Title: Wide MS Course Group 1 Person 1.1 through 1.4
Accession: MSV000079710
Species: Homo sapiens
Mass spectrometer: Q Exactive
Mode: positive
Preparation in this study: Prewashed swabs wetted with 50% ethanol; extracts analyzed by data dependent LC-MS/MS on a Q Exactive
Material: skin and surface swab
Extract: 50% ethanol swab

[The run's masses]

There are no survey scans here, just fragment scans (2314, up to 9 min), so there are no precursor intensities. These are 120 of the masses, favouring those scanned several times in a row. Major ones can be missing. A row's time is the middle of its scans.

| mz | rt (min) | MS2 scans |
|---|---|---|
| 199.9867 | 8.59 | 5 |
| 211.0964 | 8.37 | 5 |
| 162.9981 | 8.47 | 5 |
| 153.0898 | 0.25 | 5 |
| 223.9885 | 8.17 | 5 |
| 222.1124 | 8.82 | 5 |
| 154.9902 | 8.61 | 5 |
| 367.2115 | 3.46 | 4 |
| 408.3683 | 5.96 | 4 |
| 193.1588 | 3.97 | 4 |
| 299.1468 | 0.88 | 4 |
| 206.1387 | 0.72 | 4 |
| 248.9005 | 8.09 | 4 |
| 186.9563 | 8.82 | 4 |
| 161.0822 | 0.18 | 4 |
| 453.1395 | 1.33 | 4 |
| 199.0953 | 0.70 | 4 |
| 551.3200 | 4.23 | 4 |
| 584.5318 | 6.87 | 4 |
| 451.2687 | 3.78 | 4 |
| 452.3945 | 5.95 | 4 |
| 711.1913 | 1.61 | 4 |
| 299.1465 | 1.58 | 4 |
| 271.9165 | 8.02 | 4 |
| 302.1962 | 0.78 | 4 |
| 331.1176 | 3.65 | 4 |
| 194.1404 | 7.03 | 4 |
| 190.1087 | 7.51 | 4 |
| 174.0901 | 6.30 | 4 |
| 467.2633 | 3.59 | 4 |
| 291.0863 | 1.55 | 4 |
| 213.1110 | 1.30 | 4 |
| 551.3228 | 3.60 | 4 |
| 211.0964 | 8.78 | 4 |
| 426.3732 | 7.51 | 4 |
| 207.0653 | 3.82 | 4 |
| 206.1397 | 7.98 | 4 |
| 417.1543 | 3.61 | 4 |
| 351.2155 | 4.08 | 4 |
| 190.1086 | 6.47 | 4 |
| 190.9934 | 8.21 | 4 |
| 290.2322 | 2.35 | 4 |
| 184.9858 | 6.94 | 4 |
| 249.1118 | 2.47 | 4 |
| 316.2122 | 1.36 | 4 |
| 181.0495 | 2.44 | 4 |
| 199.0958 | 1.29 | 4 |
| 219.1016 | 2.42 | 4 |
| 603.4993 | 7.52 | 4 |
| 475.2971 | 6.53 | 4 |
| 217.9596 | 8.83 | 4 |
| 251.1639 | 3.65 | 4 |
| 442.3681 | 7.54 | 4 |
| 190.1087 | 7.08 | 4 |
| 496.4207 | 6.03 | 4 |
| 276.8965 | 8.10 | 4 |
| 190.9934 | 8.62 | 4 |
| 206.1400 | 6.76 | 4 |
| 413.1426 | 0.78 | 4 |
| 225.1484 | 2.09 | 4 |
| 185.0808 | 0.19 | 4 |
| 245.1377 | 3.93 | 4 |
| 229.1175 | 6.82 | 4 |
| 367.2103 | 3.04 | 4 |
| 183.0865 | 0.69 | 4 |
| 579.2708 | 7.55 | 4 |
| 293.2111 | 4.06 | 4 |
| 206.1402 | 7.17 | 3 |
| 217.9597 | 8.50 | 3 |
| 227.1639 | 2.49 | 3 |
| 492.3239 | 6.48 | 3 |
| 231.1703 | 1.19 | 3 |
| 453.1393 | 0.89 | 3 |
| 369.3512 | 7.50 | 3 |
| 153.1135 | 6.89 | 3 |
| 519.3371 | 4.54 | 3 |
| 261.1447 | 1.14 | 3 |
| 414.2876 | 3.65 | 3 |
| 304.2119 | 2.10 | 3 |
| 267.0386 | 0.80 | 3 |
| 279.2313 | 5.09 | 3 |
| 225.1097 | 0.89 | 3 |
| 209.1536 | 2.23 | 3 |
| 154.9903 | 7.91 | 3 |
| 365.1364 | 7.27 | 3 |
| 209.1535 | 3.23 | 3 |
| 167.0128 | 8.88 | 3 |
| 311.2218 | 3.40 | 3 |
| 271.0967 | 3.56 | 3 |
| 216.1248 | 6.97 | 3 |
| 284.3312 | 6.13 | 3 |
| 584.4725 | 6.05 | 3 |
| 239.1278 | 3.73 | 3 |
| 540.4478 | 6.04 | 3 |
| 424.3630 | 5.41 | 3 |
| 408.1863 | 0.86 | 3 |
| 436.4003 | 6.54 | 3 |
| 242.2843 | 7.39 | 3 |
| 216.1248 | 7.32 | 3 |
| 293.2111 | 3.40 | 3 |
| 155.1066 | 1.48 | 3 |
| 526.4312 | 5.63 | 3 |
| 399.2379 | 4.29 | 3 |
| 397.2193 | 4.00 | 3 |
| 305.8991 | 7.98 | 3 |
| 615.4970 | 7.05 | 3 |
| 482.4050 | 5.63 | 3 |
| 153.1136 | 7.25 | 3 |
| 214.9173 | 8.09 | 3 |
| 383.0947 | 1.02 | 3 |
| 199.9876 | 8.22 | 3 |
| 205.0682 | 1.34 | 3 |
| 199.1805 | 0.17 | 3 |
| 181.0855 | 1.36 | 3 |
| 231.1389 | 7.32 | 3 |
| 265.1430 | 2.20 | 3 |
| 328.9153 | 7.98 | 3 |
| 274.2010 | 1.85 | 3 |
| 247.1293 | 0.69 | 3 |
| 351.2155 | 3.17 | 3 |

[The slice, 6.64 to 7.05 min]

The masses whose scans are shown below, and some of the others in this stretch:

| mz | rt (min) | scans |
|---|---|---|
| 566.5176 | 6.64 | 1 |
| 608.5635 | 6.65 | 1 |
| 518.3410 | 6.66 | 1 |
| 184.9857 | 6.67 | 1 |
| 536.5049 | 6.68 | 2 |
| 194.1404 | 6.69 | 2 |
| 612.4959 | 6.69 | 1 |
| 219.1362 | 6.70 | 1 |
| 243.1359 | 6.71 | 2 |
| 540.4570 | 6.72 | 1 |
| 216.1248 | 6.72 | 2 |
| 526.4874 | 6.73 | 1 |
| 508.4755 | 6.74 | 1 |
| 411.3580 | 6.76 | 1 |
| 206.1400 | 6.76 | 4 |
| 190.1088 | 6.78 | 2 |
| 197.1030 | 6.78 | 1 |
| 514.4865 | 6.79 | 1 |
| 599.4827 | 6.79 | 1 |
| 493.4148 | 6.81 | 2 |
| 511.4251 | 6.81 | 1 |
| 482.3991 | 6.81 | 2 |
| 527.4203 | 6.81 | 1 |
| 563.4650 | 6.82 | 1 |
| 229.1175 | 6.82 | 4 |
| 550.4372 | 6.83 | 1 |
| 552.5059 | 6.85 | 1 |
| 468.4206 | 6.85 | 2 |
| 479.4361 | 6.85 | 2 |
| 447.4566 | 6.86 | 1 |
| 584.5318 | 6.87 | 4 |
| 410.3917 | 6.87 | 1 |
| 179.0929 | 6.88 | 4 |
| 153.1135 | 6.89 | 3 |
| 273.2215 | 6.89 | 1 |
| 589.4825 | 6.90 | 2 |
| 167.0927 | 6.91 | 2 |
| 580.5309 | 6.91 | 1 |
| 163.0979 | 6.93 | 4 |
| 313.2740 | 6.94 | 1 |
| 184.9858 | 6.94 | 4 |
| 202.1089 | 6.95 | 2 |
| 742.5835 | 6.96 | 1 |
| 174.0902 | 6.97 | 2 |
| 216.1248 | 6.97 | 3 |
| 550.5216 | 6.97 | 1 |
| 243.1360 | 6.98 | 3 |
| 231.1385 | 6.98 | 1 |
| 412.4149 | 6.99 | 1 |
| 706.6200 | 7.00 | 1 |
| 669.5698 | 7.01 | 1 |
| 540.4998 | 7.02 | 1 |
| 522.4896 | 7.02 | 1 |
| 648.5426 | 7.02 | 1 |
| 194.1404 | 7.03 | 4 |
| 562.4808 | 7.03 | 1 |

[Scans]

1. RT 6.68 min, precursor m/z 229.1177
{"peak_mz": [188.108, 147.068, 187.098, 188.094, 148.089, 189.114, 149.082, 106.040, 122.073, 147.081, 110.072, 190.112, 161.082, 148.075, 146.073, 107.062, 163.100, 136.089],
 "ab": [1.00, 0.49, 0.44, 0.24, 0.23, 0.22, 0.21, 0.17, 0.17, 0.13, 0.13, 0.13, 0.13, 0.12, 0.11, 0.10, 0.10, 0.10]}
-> By mass alone: 161.082 C8H9N4+, 149.082 C7H9N4+, 106.040 C5H4N3+. Formula: undetermined. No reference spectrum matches.

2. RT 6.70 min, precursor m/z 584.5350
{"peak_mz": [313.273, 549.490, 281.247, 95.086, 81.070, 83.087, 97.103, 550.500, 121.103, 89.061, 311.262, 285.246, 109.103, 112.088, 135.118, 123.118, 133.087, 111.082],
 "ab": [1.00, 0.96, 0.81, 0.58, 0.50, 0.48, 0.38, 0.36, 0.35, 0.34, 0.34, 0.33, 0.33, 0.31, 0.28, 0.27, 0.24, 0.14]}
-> By mass alone: 95.086 C7H11+, 81.070 C6H9+. Formula: undetermined. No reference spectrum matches.

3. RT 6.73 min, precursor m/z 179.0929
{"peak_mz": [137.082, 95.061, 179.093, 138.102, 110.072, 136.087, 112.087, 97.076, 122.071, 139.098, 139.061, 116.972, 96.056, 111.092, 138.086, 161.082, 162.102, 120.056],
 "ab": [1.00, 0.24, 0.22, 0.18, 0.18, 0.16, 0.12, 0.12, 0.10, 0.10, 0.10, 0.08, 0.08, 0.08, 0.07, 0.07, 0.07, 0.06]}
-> Likely formula C8H10N4O ([M+H]+, ion C8H11N4O+).
Peak assignments:
  95.061 C5H7N2+
  96.056 C4H6N3+
  97.076 C5H9N2+
  110.072 C5H8N3+
  111.092 C6H11N2+
  112.087 C5H10N3+
  120.056 C6H6N3+
  122.071 C6H8N3+
  136.087 C7H10N3+
  137.082 C6H9N4+
  139.061 C5H7N4O+
  161.082 C8H9N4+
  179.093 C8H11N4O+ (precursor)

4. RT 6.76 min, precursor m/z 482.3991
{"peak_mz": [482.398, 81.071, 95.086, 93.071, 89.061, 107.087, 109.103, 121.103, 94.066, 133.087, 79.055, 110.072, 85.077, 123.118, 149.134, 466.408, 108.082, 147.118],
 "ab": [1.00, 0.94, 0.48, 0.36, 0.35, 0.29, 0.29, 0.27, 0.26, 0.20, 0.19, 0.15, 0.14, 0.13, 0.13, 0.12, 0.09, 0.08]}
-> By mass alone: 95.086 C7H11+, 81.071 C6H9+. Formula: undetermined. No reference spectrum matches.

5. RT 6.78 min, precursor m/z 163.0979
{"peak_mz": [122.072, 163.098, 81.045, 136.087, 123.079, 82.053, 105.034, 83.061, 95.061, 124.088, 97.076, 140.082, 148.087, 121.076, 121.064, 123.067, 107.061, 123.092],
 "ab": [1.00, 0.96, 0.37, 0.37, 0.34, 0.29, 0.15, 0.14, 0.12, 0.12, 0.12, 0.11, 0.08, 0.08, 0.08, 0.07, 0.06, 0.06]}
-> The ion is C8H11N4+.
Peak assignments:
  81.045 C4H5N2+
  83.061 C4H7N2+
  95.061 C5H7N2+
  97.076 C5H9N2+
  107.061 C6H7N2+
  121.076 C7H9N2+
  122.072 C6H8N3+
  123.067 C5H7N4+
  123.079 C6H9N3+•
  123.092 C7H11N2+
  124.088 C6H10N3+
  136.087 C7H10N3+
  163.098 C8H11N4+ (precursor)

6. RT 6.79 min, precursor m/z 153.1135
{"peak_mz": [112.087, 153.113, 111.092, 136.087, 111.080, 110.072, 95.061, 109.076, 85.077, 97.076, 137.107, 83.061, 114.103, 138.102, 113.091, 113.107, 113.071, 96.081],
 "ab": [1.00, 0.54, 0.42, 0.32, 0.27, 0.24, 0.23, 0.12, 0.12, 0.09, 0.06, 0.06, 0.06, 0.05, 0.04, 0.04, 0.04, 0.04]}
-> The ion is C7H13N4+.
Peak assignments:
  83.061 C4H7N2+
  85.077 C4H9N2+
  95.061 C5H7N2+
  97.076 C5H9N2+
  109.076 C6H9N2+
  110.072 C5H8N3+
  111.092 C6H11N2+
  112.087 C5H10N3+
  114.103 C5H12N3+
  136.087 C7H10N3+
  153.113 C7H13N4+ (precursor)

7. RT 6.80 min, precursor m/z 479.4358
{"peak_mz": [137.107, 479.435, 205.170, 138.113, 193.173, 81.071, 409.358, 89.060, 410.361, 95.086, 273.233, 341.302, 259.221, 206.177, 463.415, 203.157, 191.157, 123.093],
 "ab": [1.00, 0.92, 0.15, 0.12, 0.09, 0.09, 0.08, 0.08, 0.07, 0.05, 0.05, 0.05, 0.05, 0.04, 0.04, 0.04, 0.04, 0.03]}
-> Tentative formulas, best first: C33H55N2+ 0.54. If C33H55N2+: assigned ions: 409.358 C28H45N2+, 273.233 C18H29N2+, 205.170 C13H21N2+, 137.107 C8H13N2+, 95.086 C7H11+, 81.071 C6H9+. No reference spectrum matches.

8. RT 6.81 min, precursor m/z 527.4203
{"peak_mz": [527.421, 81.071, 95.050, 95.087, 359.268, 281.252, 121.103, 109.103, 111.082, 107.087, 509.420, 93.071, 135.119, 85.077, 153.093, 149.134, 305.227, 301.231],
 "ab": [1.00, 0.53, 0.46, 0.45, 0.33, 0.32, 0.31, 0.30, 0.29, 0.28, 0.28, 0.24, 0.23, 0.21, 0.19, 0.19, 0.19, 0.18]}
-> Ion formula probably C33H55N2O3+.

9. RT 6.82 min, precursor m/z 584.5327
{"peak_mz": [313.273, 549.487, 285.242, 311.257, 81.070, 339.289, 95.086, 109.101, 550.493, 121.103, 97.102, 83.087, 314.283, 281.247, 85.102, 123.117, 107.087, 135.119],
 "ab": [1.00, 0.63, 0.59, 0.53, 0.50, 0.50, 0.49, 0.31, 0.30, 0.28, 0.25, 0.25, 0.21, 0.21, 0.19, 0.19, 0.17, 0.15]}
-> By mass alone: 123.117 C9H15+, 109.101 C8H13+, 97.102 C7H13+, 95.086 C7H11+, 85.102 C6H13+, 81.070 C6H9+. Formula: undetermined. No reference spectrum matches.

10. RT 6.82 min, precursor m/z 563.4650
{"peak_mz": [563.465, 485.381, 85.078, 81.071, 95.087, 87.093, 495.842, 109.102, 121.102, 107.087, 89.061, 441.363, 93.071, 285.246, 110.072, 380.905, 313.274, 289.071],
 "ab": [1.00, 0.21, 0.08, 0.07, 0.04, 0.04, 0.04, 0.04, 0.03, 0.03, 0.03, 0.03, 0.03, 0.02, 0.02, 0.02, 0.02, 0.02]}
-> Ion formula probably C33H64NaO5+. This ion alone may not settle the call.

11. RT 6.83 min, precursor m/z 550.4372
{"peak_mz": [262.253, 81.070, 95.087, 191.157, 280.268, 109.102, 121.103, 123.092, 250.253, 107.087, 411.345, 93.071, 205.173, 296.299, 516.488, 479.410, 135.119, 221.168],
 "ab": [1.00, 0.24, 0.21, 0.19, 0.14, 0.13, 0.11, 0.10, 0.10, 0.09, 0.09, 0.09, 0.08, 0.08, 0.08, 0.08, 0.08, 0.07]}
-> Ion formula probably C35H56N3O2+.
Peak assignments:
  81.070 C6H9+
  109.102 C8H13+
  123.092 C7H11N2+
  250.253 C17H32N+
  262.253 C18H32N+

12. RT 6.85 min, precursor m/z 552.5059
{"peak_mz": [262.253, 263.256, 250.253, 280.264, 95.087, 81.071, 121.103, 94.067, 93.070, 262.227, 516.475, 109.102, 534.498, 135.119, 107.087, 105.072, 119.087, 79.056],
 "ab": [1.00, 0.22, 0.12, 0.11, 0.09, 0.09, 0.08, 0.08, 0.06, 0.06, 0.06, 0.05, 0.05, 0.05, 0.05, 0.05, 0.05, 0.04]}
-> By mass alone: 109.102 C8H13+, 93.070 C7H9+. Formula: undetermined. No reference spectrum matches.

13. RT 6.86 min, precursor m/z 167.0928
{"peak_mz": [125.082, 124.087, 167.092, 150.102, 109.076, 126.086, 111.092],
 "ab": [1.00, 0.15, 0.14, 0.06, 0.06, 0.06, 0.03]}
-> Likely formula C7H10N4O ([M+H]+, ion C7H11N4O+). Class: Organonitrogen compounds.
Possible structures for C7H10N4O [M+H]+ (probability):
  CC(=O)Nc1nc(C)nc(C)n1 (in silico) 0.06
  CC(=O)Nc1nnc(C)c(C)n1 (in silico) 0.05
  N-[6-(methylamino)pyrimidin-4-yl]acetamide, CNc1cc(NC(C)=O)ncn1 0.04
  something else 0.85
Peak assignments:
  109.076 C6H9N2+
  124.087 C6H10N3+
  125.082 C5H9N4+
  167.092 C7H11N4O+ (precursor)

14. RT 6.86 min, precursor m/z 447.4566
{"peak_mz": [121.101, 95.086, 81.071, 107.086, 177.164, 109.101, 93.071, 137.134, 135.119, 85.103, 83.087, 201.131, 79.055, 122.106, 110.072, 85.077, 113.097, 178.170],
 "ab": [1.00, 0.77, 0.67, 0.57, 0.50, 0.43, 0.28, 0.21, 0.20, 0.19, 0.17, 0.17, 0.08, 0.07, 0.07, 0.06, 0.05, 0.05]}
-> Tentative formulas, best first: C31H59O+ 0.77. If C31H59O+: assigned ions: 177.164 C13H21+, 121.101 C9H13+, 109.101 C8H13+, 107.086 C8H11+, 95.086 C7H11+, 93.071 C7H9+, 81.071 C6H9+. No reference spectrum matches.

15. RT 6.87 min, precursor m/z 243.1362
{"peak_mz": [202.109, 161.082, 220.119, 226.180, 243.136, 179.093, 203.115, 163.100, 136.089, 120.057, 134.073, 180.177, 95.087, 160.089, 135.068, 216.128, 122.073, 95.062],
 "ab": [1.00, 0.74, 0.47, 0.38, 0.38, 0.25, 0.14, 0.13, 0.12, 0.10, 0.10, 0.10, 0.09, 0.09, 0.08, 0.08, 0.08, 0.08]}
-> The ion is C12H15N6+. This ion alone may not settle the call.
Peak assignments:
  161.082 C8H9N4+
  202.109 C10H12N5+
  243.136 C12H15N6+ (precursor)

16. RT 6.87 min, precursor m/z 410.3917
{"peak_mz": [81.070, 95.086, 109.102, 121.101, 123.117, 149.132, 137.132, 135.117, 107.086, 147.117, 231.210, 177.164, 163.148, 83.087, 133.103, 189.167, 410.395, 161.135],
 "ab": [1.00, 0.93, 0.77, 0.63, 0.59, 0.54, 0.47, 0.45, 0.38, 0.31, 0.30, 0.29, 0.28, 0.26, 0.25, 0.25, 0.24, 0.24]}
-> By mass alone: 163.148 C12H19+, 149.132 C11H17+, 147.117 C11H15+, 137.132 C10H17+, 135.117 C10H15+, 123.117 C9H15+, 121.101 C9H13+, 109.102 C8H13+, 107.086 C8H11+, 95.086 C7H11+, 81.070 C6H9+. Formula: undetermined. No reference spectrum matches.

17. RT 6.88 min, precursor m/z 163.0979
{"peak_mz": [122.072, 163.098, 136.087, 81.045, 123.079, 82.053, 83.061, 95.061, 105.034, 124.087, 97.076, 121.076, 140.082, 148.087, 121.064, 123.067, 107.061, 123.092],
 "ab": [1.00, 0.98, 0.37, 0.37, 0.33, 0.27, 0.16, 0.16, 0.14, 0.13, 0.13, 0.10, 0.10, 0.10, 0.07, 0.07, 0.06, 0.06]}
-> The ion is C8H11N4+.
Peak assignments:
  81.045 C4H5N2+
  83.061 C4H7N2+
  95.061 C5H7N2+
  97.076 C5H9N2+
  107.061 C6H7N2+
  121.076 C7H9N2+
  122.072 C6H8N3+
  123.067 C5H7N4+
  123.079 C6H9N3+•
  123.092 C7H11N2+
  124.087 C6H10N3+
  136.087 C7H10N3+
  163.098 C8H11N4+ (precursor)

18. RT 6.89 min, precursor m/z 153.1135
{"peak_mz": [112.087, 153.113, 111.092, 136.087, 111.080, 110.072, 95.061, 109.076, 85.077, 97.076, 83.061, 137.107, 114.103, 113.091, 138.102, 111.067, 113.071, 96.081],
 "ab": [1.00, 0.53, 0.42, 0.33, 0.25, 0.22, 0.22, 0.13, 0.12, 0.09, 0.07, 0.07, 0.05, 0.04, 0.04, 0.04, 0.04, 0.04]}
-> The ion is C7H13N4+.
Peak assignments:
  83.061 C4H7N2+
  85.077 C4H9N2+
  95.061 C5H7N2+
  97.076 C5H9N2+
  109.076 C6H9N2+
  110.072 C5H8N3+
  111.067 C4H7N4+
  111.092 C6H11N2+
  112.087 C5H10N3+
  114.103 C5H12N3+
  136.087 C7H10N3+
  153.113 C7H13N4+ (precursor)

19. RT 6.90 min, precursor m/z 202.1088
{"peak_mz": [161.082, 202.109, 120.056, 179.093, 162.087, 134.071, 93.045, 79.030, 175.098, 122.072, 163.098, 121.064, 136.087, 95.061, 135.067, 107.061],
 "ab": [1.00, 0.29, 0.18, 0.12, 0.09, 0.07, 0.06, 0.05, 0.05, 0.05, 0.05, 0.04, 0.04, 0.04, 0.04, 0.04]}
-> The ion is C10H12N5+.
Peak assignments:
  79.030 C4H3N2+
  93.045 C5H5N2+
  120.056 C6H6N3+
  122.072 C6H8N3+
  134.071 C7H8N3+
  136.087 C7H10N3+
  161.082 C8H9N4+
  163.098 C8H11N4+
  175.098 C9H11N4+
  202.109 C10H12N5+ (precursor)

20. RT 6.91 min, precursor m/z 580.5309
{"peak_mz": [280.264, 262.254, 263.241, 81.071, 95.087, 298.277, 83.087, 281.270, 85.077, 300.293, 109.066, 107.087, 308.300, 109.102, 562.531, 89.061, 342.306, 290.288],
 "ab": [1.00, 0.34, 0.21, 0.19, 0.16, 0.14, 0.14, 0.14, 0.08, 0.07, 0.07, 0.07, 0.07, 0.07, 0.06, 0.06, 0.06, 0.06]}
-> Likely the lipid Cer 36:2;O3 (C36H69NO4, [M+H]+).
Peak assignments:
  83.087 C6H11+
  109.066 C7H9O+
  109.102 C8H13+
  262.254 C18H32N+
  280.264 C18H34NO+

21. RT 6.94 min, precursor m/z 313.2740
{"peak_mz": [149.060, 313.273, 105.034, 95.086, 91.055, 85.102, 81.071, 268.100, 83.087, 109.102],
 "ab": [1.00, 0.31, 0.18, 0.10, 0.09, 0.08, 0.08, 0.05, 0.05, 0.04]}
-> The ion is C19H37O3+.

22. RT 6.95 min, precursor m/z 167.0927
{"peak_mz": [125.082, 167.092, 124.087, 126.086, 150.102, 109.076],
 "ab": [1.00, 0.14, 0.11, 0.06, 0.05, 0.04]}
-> The ion is C7H11N4O+. Class: Organonitrogen compounds.
Peak assignments:
  109.076 C6H9N2+
  124.087 C6H10N3+
  125.082 C5H9N4+
  167.092 C7H11N4O+ (precursor)

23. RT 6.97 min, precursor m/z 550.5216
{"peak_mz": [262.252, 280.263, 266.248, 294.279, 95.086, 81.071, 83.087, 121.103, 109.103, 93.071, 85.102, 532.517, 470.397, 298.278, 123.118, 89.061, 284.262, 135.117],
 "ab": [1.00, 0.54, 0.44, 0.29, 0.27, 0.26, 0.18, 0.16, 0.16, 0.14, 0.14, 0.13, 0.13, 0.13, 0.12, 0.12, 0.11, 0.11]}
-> By mass alone: 135.117 C10H15+, 95.086 C7H11+. Formula: undetermined. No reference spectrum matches.

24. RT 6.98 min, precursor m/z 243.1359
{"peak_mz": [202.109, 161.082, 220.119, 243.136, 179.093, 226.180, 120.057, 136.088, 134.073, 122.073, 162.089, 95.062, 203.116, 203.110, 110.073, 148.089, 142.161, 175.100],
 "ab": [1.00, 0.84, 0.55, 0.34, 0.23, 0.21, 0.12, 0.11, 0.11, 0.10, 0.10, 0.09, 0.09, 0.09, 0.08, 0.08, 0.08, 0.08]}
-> The ion is C12H15N6+. This ion alone may not settle the call.
Peak assignments:
  161.082 C8H9N4+
  202.109 C10H12N5+
  243.136 C12H15N6+ (precursor)

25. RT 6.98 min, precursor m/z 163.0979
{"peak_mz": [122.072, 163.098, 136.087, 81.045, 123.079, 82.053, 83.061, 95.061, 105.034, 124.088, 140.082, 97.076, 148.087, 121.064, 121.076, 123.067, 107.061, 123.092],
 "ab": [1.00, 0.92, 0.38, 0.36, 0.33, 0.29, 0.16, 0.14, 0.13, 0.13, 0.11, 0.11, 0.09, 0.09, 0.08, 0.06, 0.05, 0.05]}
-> The ion is C8H11N4+.
Peak assignments:
  81.045 C4H5N2+
  83.061 C4H7N2+
  95.061 C5H7N2+
  97.076 C5H9N2+
  107.061 C6H7N2+
  121.076 C7H9N2+
  122.072 C6H8N3+
  123.067 C5H7N4+
  123.079 C6H9N3+•
  123.092 C7H11N2+
  124.088 C6H10N3+
  136.087 C7H10N3+
  163.098 C8H11N4+ (precursor)

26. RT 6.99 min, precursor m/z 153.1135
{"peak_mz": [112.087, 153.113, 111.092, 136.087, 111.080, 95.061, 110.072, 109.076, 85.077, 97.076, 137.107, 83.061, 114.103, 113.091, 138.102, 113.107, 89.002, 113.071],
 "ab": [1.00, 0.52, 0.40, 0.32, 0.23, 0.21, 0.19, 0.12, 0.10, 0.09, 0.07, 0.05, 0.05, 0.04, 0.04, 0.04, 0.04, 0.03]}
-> The ion is C7H13N4+.
Peak assignments:
  83.061 C4H7N2+
  85.077 C4H9N2+
  95.061 C5H7N2+
  97.076 C5H9N2+
  109.076 C6H9N2+
  110.072 C5H8N3+
  111.092 C6H11N2+
  112.087 C5H10N3+
  113.107 C6H13N2+
  114.103 C5H12N3+
  136.087 C7H10N3+
  153.113 C7H13N4+ (precursor)

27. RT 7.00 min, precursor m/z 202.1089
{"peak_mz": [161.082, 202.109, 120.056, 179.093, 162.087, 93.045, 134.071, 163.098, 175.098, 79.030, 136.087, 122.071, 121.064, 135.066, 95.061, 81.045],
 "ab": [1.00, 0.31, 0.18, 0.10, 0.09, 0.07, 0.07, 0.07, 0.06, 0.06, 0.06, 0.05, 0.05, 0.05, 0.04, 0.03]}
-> The ion is C10H12N5+.
Peak assignments:
  79.030 C4H3N2+
  93.045 C5H5N2+
  120.056 C6H6N3+
  122.071 C6H8N3+
  134.071 C7H8N3+
  135.066 C6H7N4+
  136.087 C7H10N3+
  161.082 C8H9N4+
  163.098 C8H11N4+
  175.098 C9H11N4+
  202.109 C10H12N5+ (precursor)

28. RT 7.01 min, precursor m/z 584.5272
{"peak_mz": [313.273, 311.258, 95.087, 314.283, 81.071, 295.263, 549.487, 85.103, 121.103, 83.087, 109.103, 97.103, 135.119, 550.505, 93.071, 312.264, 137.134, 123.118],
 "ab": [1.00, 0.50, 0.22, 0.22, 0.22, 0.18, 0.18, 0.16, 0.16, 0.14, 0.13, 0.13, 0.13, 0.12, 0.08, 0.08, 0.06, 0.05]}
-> Level 3: DG 16:0_16:1 | C35H66O5 | [M+NH4]+. Chain lengths come from the fragments; sn-positions and double-bond positions are open.
Peak assignments:
  81.071 C6H9+
  93.071 C7H9+
  137.134 C10H17+
  295.263 C19H35O2+
  311.258 C19H35O3+
  313.273 C19H37O3+
  549.487 C35H65O4+

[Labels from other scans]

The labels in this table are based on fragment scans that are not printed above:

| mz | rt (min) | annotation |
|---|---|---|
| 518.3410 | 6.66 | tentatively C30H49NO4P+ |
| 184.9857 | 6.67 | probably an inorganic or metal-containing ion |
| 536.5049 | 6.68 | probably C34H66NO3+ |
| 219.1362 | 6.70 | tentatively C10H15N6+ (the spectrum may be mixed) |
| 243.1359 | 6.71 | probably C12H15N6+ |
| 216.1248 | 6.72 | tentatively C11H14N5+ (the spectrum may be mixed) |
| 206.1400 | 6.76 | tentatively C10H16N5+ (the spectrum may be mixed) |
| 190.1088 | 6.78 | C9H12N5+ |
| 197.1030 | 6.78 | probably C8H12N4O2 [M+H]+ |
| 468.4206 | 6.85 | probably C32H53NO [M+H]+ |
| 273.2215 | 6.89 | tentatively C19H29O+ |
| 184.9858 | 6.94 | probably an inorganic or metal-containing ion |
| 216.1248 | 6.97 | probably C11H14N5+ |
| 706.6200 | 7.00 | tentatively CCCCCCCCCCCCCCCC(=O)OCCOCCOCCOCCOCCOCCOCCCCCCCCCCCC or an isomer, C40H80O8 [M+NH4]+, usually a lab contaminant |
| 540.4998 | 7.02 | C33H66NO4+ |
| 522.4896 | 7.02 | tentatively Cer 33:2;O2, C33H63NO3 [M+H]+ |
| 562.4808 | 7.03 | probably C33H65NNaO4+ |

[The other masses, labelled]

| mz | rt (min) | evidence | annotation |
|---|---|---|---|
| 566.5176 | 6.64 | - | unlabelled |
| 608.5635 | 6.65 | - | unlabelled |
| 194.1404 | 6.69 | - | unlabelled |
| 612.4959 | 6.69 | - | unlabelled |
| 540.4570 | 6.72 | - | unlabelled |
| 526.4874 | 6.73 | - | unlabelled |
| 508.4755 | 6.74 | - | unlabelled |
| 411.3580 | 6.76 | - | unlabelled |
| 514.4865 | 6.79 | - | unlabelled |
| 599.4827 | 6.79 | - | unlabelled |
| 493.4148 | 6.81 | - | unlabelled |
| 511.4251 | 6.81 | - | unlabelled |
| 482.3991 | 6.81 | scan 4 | unlabelled |
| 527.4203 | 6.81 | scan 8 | tentatively C33H55N2O3+ |
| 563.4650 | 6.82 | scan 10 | tentatively C33H64NaO5+ |
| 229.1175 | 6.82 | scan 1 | unlabelled |
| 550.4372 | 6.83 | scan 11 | tentatively C35H56N3O2+ |
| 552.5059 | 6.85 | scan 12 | unlabelled |
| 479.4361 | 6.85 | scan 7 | unlabelled |
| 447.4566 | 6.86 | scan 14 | unlabelled |
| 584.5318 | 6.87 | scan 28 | DG 16:0_16:1, C35H66O5 [M+NH4]+ |
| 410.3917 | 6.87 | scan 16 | unlabelled |
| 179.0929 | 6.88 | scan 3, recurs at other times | probably C8H10N4O [M+H]+ (perhaps background, or a peak's tail) |
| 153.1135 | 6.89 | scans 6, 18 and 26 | C7H13N4+ |
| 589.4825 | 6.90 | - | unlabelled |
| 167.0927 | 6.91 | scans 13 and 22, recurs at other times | probably C7H10N4O [M+H]+ (perhaps background, or a peak's tail) |
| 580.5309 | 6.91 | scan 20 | likely Cer 36:2;O3, C36H69NO4 [M+H]+ |
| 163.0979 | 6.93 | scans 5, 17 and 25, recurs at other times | C8H11N4+ (perhaps background, or a peak's tail) |
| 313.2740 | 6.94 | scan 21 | probably C19H37O3+ |
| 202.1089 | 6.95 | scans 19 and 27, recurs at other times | C10H12N5+ (perhaps background, or a peak's tail) |
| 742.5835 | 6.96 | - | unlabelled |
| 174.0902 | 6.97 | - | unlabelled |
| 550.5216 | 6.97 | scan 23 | unlabelled |
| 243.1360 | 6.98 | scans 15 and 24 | probably C12H15N6+ |
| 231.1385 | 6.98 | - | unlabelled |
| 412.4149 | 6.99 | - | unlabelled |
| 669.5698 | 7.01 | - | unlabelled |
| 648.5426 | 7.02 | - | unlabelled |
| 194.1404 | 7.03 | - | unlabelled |